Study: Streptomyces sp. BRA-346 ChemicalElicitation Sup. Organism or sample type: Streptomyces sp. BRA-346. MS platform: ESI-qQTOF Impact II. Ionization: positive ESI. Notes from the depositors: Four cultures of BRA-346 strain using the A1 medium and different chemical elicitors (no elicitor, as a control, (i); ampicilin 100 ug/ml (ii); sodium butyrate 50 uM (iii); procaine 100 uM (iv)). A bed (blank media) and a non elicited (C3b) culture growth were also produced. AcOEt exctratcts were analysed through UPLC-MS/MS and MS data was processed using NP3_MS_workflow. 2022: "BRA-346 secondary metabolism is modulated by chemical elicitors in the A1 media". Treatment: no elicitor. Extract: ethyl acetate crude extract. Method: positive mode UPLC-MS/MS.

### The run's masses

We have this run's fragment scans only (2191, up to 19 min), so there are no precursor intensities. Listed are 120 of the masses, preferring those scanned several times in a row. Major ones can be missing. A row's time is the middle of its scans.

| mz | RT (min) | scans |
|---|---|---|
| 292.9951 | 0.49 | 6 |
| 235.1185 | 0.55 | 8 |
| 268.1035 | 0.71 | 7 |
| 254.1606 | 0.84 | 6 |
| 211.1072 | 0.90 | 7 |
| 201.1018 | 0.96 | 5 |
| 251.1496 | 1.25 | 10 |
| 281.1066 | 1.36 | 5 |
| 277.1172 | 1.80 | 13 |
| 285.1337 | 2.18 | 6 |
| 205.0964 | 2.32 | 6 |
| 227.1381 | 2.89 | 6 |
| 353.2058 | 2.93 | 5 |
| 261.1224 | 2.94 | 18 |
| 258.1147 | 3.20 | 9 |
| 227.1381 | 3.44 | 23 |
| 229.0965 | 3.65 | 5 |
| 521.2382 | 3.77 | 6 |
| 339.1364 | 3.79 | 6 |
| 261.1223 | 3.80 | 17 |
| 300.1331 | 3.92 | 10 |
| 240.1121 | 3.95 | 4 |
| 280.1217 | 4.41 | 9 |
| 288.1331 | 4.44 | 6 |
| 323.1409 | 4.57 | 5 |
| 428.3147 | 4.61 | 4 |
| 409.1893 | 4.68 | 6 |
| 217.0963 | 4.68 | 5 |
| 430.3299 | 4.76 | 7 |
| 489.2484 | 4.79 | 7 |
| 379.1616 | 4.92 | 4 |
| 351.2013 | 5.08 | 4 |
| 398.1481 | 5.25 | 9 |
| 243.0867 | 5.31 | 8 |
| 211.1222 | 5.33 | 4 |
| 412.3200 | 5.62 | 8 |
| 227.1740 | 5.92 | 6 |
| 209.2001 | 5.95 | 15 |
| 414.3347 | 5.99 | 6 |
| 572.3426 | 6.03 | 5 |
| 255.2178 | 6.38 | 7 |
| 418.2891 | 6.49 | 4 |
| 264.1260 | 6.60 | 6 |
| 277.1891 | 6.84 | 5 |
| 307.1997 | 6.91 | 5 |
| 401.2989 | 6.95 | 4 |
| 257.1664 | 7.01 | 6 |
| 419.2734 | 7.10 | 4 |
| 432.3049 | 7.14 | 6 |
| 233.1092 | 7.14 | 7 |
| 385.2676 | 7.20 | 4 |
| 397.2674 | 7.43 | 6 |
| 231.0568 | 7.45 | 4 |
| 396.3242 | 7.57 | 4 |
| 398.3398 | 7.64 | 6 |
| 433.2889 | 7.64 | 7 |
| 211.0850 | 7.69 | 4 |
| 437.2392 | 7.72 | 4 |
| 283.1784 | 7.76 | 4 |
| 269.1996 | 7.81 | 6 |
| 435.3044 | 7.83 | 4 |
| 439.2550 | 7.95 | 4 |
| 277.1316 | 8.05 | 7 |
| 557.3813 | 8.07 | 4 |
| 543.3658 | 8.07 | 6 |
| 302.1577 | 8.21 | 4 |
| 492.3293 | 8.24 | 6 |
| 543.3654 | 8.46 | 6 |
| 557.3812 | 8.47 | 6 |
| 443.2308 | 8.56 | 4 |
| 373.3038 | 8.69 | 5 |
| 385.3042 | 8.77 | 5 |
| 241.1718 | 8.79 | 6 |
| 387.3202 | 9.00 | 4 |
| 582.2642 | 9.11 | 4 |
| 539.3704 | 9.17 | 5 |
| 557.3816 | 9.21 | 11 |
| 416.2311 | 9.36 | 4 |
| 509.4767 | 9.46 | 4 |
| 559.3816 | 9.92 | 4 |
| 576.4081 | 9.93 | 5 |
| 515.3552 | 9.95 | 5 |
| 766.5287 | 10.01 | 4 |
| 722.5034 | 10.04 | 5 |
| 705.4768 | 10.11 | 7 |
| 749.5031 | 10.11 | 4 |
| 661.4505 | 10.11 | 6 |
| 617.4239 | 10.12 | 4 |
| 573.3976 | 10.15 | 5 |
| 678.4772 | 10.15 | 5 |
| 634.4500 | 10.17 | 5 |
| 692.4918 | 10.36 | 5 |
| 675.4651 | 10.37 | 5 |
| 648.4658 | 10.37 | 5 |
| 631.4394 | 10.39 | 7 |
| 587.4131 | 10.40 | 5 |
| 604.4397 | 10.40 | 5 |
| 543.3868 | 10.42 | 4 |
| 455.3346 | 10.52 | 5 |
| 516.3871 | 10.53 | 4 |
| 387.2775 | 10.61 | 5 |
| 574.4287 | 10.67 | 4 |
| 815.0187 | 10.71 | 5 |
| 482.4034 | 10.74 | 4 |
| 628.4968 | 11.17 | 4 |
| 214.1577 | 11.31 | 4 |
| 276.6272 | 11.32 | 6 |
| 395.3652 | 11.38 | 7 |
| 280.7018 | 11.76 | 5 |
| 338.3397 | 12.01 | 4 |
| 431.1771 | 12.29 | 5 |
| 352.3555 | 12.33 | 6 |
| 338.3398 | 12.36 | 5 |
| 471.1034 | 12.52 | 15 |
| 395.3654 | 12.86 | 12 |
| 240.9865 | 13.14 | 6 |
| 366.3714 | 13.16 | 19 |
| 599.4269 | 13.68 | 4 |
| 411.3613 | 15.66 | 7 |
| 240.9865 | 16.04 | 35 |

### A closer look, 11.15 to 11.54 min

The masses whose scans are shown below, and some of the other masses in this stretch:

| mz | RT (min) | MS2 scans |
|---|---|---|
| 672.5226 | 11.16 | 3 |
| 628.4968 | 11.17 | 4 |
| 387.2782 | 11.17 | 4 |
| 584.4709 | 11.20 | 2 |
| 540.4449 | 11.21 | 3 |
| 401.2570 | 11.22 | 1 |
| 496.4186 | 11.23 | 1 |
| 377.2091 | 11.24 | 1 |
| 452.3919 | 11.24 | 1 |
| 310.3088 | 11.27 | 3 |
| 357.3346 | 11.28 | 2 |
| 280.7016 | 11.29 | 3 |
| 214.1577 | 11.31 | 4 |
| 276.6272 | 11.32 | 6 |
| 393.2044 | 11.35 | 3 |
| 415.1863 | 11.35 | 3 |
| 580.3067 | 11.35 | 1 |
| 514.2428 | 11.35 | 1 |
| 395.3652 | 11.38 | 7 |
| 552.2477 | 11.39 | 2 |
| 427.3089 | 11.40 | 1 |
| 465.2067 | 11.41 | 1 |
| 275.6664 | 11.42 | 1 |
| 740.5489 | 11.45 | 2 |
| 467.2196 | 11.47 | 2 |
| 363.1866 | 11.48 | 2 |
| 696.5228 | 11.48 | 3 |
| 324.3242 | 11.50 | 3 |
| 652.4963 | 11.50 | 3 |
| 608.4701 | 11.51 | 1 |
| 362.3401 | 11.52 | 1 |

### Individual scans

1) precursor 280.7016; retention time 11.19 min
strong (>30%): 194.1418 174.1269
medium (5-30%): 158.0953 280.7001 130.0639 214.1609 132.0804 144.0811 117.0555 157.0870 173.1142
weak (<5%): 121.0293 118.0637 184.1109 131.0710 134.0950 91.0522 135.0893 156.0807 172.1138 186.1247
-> No confident match or formula.

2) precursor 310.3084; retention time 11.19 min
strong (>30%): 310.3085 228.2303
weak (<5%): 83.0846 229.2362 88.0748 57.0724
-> Ion C20H40NO+, likely [M+H]+ of C20H39NO; structure open. (p = 0.99).
Fragment ions:
- 83.0846 C6H11+
- 88.0748 C4H10NO+
- 228.2303 C14H30NO+ (loss of C6H10)
- 310.3085 precursor
Chance of each structure for C20H39NO [M+H]+:
- N-cyclohexyltetradecanamide, CCCCCCCCCCCCCC(=O)NC1CCCCC1, p=0.41
- other, p=0.59

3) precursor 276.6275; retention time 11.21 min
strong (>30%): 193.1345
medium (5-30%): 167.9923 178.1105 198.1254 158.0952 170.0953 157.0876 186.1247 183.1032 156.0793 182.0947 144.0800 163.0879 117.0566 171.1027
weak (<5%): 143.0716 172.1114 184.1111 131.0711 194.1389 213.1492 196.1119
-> Not annotated.

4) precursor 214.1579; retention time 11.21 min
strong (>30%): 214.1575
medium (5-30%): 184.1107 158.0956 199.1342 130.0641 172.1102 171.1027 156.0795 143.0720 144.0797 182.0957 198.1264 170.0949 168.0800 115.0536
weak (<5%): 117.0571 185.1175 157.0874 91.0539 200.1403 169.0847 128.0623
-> Composition C15H20N+; not identified further. (p = 1.00).
Fragment ions:
- 91.0539 C7H7+
- 115.0536 C9H7+ (loss of C6H13N)
- 117.0571 C8H7N+•
- 128.0623 C10H8+•
- 130.0641 C9H8N+ (loss of C6H12)
- 143.0720 C10H9N+•
- 144.0797 C10H10N+ (loss of C5H10)
- 156.0795 C11H10N+ (loss of C4H10)
- 157.0874 C11H11N+•
- 158.0956 C11H12N+ (loss of C4H8)
- 170.0949 C12H12N+ (loss of C3H8)
- 171.1027 C12H13N+•
- 184.1107 C13H14N+ (loss of C2H6)
- 198.1264 C14H16N+ (loss of CH4)
- 199.1342 C14H17N+•
- 214.1575 precursor

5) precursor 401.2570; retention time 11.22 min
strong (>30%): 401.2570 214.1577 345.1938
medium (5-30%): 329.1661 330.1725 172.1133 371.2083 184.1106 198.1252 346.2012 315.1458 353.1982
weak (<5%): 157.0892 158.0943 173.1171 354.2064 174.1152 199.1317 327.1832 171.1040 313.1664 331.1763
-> Ion formula probably C27H33N2O+. (p = 0.61).
Fragment ions:
- 184.1106 C13H14N+
- 214.1577 C15H20N+
- 327.1832 C23H23N2+ (loss of C4H10O)
- 330.1725 C22H22N2O+•
- 345.1938 C23H25N2O+ (loss of C4H8)
- 346.2012 C23H26N2O+•
- 353.1982 C25H25N2+
- 371.2083 C25H27N2O+ (loss of C2H6)
- 401.2570 precursor

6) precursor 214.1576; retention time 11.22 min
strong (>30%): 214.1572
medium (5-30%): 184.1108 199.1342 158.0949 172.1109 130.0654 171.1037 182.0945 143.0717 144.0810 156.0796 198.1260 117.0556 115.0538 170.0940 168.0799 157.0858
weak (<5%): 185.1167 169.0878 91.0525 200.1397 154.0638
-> Composition C15H20N+; not identified further. (p = 1.00).
Fragment ions:
- 115.0538 C9H7+ (loss of C6H13N)
- 130.0654 C9H8N+ (loss of C6H12)
- 143.0717 C10H9N+•
- 144.0810 C10H10N+ (loss of C5H10)
- 156.0796 C11H10N+ (loss of C4H10)
- 158.0949 C11H12N+ (loss of C4H8)
- 171.1037 C12H13N+•
- 172.1109 C12H14N+ (loss of C3H6)
- 184.1108 C13H14N+ (loss of C2H6)
- 198.1260 C14H16N+ (loss of CH4)
- 199.1342 C14H17N+•
- 214.1572 precursor

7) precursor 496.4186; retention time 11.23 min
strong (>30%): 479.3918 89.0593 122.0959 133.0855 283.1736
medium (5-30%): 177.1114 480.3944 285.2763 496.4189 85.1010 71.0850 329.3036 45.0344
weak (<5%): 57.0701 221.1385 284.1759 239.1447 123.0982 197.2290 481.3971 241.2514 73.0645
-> Composition C26H58NO7+; not identified further. (p = 0.97). Class: Organooxygen compounds.
Fragment ions:
- 57.0701 C4H9+
- 71.0850 C5H11+
- 85.1010 C6H13+
- 283.1736 C12H27O7+
- 479.3918 C26H55O7+ (loss of NH3)
- 496.4189 precursor

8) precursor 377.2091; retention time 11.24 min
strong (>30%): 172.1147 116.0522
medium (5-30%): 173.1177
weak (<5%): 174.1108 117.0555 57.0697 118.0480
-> Ion C18H37N2S3+, likely [M+H]+ of C18H36N2S3; structure open. (p = 0.72).
Fragment ions:
- 116.0522 C5H10NS+
- 172.1147 C9H18NS+
Chance of each structure for C18H36N2S3 [M+H]+:
- dibutylcarbamothioyl N,N-dibutylcarbamodithioate, CCCCN(CCCC)C(=S)SC(=S)N(CCCC)CCCC, p=0.45
- CC(C)CN(CC(C)C)C(=S)SC(=S)N(CC(C)C)CC(C)C, p=0.03
- other, p=0.52

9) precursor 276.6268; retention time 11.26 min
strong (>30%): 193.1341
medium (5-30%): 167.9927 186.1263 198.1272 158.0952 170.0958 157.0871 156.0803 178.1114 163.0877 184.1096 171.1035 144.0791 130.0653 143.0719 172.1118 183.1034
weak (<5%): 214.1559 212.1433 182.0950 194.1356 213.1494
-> No confident match or formula.

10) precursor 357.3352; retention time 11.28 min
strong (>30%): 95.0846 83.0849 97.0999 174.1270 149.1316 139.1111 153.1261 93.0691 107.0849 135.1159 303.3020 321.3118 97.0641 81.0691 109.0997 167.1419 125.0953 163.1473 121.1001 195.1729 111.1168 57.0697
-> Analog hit: 16-hydroxypalmitic acid | O=C(O)CCCCCCCCCCCCCCCO | [M+H]+ | delta +84.0939 | +C6H12. Ion C22H45O3+, neutral C22H44O3. Suggests C6H12 more (longer chain). The link is tentative.
Fragment ions:
- 57.0697 C4H9+
- 81.0691 C6H9+
- 83.0849 C6H11+
- 93.0691 C7H9+
- 95.0846 C7H11+
- 97.0641 C6H9O+
- 97.0999 C7H13+
- 107.0849 C8H11+
- 109.0997 C8H13+
- 111.1168 C8H15+
- 121.1001 C9H13+
- 125.0953 C8H13O+
- 135.1159 C10H15+
- 139.1111 C9H15O+
- 149.1316 C11H17+
- 153.1261 C10H17O+
- 163.1473 C12H19+
- 167.1419 C11H19O+
- 195.1729 C13H23O+
- 303.3020 C22H39+ (loss of 3 H2O)
- 321.3118 C22H41O+ (loss of 2 H2O)

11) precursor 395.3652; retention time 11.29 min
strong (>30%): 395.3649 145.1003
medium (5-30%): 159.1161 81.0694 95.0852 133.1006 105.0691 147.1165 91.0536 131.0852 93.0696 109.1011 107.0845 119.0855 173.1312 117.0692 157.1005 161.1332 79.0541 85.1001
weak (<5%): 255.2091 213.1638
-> Ion C29H47+, likely [M+H-2H2O]+ of C29H50O2; structure open. (p = 0.85). Class: Steroids and steroid derivatives.
Fragment ions:
- 79.0541 C6H7+
- 81.0694 C6H9+
- 85.1001 C6H13+
- 91.0536 C7H7+
- 93.0696 C7H9+
- 95.0852 C7H11+
- 105.0691 C8H9+
- 107.0845 C8H11+
- 109.1011 C8H13+
- 117.0692 C9H9+
- 119.0855 C9H11+
- 131.0852 C10H11+
- 133.1006 C10H13+
- 145.1003 C11H13+
- 147.1165 C11H15+
- 157.1005 C12H13+
- 159.1161 C12H15+
- 173.1312 C13H17+
- 213.1638 C16H21+
- 255.2091 C19H27+
- 395.3649 precursor

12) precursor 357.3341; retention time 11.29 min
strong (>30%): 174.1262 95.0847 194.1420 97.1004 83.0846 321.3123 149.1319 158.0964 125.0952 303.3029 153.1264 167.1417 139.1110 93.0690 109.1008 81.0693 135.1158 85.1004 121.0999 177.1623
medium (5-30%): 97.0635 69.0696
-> Ion C22H45O3+, likely [M+H]+ of C22H44O3; structure open. (p = 0.94). Class: Fatty Acyls.
Fragment ions:
- 69.0696 C5H9+
- 81.0693 C6H9+
- 83.0846 C6H11+
- 85.1004 C6H13+
- 93.0690 C7H9+
- 95.0847 C7H11+
- 97.0635 C6H9O+
- 97.1004 C7H13+
- 109.1008 C8H13+
- 121.0999 C9H13+
- 125.0952 C8H13O+
- 135.1158 C10H15+
- 139.1110 C9H15O+
- 149.1319 C11H17+
- 153.1264 C10H17O+
- 167.1417 C11H19O+
- 177.1623 C13H21+
- 303.3029 C22H39+ (loss of 3 H2O)
- 321.3123 C22H41O+ (loss of 2 H2O)
Chance of each structure for C22H44O3 [M+H]+:
- 22-hydroxydocosanoate, O=C(O)CCCCCCCCCCCCCCCCCCCCCO, p=0.31
- 9-hydroxydocosanoic acid, CCCCCCCCCCCCCC(O)CCCCCCCC(=O)O, p=0.03
- other, p=0.66

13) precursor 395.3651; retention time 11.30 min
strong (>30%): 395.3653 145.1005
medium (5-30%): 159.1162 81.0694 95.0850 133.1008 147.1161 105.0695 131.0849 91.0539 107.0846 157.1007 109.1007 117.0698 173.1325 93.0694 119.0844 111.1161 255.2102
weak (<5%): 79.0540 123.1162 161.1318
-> Ion formula probably C29H47+. (p = 0.88). Class: Steroids and steroid derivatives.
Fragment ions:
- 79.0540 C6H7+
- 81.0694 C6H9+
- 91.0539 C7H7+
- 93.0694 C7H9+
- 95.0850 C7H11+
- 105.0695 C8H9+
- 107.0846 C8H11+
- 109.1007 C8H13+
- 111.1161 C8H15+
- 117.0698 C9H9+
- 119.0844 C9H11+
- 123.1162 C9H15+
- 131.0849 C10H11+
- 133.1008 C10H13+
- 145.1005 C11H13+
- 147.1161 C11H15+
- 157.1007 C12H13+
- 159.1162 C12H15+
- 161.1318 C12H17+
- 173.1325 C13H17+
- 255.2102 C19H27+
- 395.3653 precursor
Chance of each structure:
- Ikshusterol, CCC(CCC(C)C1CCC2C3C(O)C=C4CC(O)CCC4(C)C3CCC12C)C(C)C as [M+H-2H2O]+, p=0.19
- Stigmast-4-ene-3,6-diol, CCC(CCC(C)C1CCC2C3CC(O)C4=CC(O)CCC4(C)C3CCC12C)C(C)C as [M+H-2H2O]+, p=0.04
- CCC(CCC(C)C1CCC2C3C=CC4=CC=CCC4(C)C3CCC12C)C(C)C as [M+H]+, p=0.04
- other, p=0.73

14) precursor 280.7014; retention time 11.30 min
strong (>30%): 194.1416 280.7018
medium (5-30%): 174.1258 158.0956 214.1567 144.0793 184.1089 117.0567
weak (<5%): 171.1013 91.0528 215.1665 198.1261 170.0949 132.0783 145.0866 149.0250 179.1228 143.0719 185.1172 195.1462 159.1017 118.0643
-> No confident match or formula.

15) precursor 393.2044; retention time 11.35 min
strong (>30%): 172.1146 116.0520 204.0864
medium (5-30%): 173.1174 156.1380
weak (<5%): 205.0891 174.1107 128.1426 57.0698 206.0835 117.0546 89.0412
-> Ion C18H37N2OS3+, likely [M+H]+ of C18H36N2OS3; structure open. (p = 0.75).
Fragment ions:
- 116.0520 C5H10NS+
- 156.1380 C9H18NO+
- 172.1146 C9H18NS+
- 204.0864 C9H18NS2+
Chance of each structure for C18H36N2OS3 [M+H]+:
- CCCCN(CCCC)C(=O)SSC(=S)N(CCCC)CCCC (in silico), p=0.10
- CCCCN(CCCC)C(=S)S(=O)C(=S)N(CCCC)CCCC (in silico), p=0.05
- other, p=0.85

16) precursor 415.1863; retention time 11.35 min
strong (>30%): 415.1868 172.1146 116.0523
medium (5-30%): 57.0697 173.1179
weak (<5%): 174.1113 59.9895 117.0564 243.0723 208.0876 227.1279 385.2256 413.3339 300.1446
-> Appears at about the same time as scan 15, and together they fit one molecule, C18H36N2OS3, as [M+H]+ there and [M+Na]+ here. That would make the ion C18H36N2NaOS3+.
Fragment ions:
- 57.0697 C4H9+
- 116.0523 C5H10NS+
- 172.1146 C9H18NS+
- 415.1868 precursor

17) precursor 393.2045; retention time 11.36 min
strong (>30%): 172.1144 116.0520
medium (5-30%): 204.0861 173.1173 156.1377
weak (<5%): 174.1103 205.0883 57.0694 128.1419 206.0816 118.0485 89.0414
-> Ion C18H37N2OS3+, likely [M+H]+ of C18H36N2OS3; structure open. (p = 0.75).
Fragment ions:
- 116.0520 C5H10NS+
- 156.1377 C9H18NO+
- 172.1144 C9H18NS+
- 204.0861 C9H18NS2+
Chance of each structure for C18H36N2OS3 [M+H]+:
- CCCCN(CCCC)C(=O)SSC(=S)N(CCCC)CCCC (in silico), p=0.10
- CCCCN(CCCC)C(=S)S(=O)C(=S)N(CCCC)CCCC (in silico), p=0.05
- other, p=0.85

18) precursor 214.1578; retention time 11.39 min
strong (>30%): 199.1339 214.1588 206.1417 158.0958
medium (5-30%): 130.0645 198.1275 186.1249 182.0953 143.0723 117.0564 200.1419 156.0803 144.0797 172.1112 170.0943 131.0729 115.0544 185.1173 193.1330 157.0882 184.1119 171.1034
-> Composition C15H20N+; not identified further. (p = 0.99).
Fragment ions:
- 115.0544 C9H7+ (loss of C6H13N)
- 117.0564 C8H7N+•
- 130.0645 C9H8N+ (loss of C6H12)
- 131.0729 C9H9N+•
- 143.0723 C10H9N+•
- 144.0797 C10H10N+ (loss of C5H10)
- 156.0803 C11H10N+ (loss of C4H10)
- 158.0958 C11H12N+ (loss of C4H8)
- 172.1112 C12H14N+ (loss of C3H6)
- 184.1119 C13H14N+ (loss of C2H6)
- 198.1275 C14H16N+ (loss of CH4)
- 199.1339 C14H17N+•
- 200.1419 C14H18N+ (loss of CH2)
- 214.1588 precursor

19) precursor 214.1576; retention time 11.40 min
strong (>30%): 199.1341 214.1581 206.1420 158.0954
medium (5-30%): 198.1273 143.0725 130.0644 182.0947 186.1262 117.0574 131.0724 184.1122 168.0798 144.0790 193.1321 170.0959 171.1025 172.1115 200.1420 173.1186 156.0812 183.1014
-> Composition C15H20N+; not identified further. (p = 0.99).
Fragment ions:
- 117.0574 C8H7N+•
- 130.0644 C9H8N+ (loss of C6H12)
- 131.0724 C9H9N+•
- 143.0725 C10H9N+•
- 158.0954 C11H12N+ (loss of C4H8)
- 170.0959 C12H12N+ (loss of C3H8)
- 171.1025 C12H13N+•
- 172.1115 C12H14N+ (loss of C3H6)
- 173.1186 C12H15N+•
- 184.1122 C13H14N+ (loss of C2H6)
- 186.1262 C13H16N+ (loss of C2H4)
- 198.1273 C14H16N+ (loss of CH4)
- 199.1341 C14H17N+•
- 200.1420 C14H18N+ (loss of CH2)
- 214.1581 precursor

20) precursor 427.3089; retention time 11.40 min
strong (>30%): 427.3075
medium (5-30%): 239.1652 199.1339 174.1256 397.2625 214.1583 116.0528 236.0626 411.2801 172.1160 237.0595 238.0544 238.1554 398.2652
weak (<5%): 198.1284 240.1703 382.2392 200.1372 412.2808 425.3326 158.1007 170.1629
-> Ion formula probably C30H39N2+.

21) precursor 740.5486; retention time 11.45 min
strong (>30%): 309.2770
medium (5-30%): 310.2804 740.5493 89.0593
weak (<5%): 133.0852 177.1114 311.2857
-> Ion C38H78NO12+, likely [M+NH4]+ of C38H74O12; structure open. (p = 0.99). Class: Fatty Acyls.
Fragment ions:
- 89.0593 C4H9O2+
- 133.0852 C6H13O3+
- 309.2770 C20H37O2+
- 740.5493 precursor
Chance of each structure for C38H74O12 [M+NH4]+:
- CCCCCCCCC=CCCCCCCCC(=O)OCCOCCOCCOCCOCCOCCOCCOCCOCCOCCO (in silico), p=0.22
- other, p=0.78

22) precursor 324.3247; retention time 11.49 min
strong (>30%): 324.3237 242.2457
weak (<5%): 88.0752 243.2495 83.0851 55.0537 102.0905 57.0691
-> Ion C21H42NO+, likely [M+H]+ of C21H41NO; structure open. (p = 0.98).
Fragment ions:
- 83.0851 C6H11+
- 88.0752 C4H10NO+
- 242.2457 C15H32NO+ (loss of C6H10)
- 324.3237 precursor
Chance of each structure for C21H41NO [M+H]+:
- CCCCCCCCCCCCCCC(=O)NC1CCCCC1 (in silico), p=0.23
- other, p=0.77

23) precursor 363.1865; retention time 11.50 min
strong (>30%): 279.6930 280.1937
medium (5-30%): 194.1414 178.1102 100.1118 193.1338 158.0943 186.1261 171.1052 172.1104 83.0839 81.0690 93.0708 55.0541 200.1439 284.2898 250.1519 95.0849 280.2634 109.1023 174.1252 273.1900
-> Small ions: 100.1118 C6H14N+, 95.0849 C7H11+, 81.0690 C6H9+, 55.0541 C4H7+.

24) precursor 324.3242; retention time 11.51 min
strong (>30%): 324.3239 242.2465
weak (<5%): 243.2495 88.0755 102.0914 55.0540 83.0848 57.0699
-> Ion C21H42NO+, likely [M+H]+ of C21H41NO; structure open. (p = 0.99).
Fragment ions:
- 88.0755 C4H10NO+
- 242.2465 C15H32NO+ (loss of C6H10)
- 324.3239 precursor
Chance of each structure for C21H41NO [M+H]+:
- CCCCCCCCCCCCCCC(=O)NC1CCCCC1 (in silico), p=0.23
- other, p=0.77

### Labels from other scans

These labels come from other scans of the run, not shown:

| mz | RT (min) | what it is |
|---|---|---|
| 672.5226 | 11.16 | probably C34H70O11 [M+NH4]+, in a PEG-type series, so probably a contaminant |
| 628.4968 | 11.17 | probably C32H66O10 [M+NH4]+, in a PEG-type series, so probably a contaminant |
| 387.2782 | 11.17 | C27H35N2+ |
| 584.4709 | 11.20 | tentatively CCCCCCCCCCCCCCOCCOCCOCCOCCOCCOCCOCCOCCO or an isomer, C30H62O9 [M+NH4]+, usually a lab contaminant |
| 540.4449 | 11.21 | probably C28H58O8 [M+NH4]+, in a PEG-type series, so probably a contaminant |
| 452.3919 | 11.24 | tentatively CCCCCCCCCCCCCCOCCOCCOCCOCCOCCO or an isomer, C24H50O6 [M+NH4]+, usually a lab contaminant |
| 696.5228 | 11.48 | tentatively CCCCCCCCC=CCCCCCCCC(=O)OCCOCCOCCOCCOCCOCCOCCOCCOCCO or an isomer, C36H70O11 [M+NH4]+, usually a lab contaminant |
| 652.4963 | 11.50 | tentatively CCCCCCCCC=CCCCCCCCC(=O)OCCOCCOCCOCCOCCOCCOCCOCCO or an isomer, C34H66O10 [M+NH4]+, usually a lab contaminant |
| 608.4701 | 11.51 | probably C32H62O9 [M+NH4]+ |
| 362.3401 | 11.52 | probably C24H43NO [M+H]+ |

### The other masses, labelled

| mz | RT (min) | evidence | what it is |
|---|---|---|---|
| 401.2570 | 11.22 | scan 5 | tentatively C27H33N2O+ |
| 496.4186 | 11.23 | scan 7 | C26H58NO7+, in a PEG-type series, so probably a contaminant |
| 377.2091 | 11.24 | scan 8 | probably C18H36N2S3 [M+H]+ |
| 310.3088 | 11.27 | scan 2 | probably C20H39NO [M+H]+ |
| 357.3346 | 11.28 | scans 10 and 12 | probably C22H44O3 [M+H]+ |
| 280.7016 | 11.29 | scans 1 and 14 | not assigned |
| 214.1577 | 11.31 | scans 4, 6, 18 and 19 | C15H20N+ |
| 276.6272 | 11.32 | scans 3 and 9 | not assigned |
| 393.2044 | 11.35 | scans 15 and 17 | probably C18H36N2OS3 [M+H]+ |
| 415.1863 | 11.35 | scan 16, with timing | probably [M+Na]+ of the molecule that gives 393.2044 (C18H36N2OS3) |
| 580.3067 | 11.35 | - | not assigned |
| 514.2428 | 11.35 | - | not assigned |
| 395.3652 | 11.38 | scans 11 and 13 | probably C29H50O2 [M+H-2H2O]+ |
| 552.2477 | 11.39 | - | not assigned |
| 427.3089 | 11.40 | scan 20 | tentatively C30H39N2+ |
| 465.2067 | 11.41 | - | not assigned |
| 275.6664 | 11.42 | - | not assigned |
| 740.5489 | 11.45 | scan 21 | probably C38H74O12 [M+NH4]+ |
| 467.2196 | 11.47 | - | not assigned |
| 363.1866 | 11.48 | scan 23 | not assigned |
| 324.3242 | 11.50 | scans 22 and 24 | probably C21H41NO [M+H]+ |

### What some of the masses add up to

- At 11.35 min, 2 masses probably come from one molecule, C18H36N2OS3: 393.2044 [M+H]+ and 415.1863 [M+Na]+.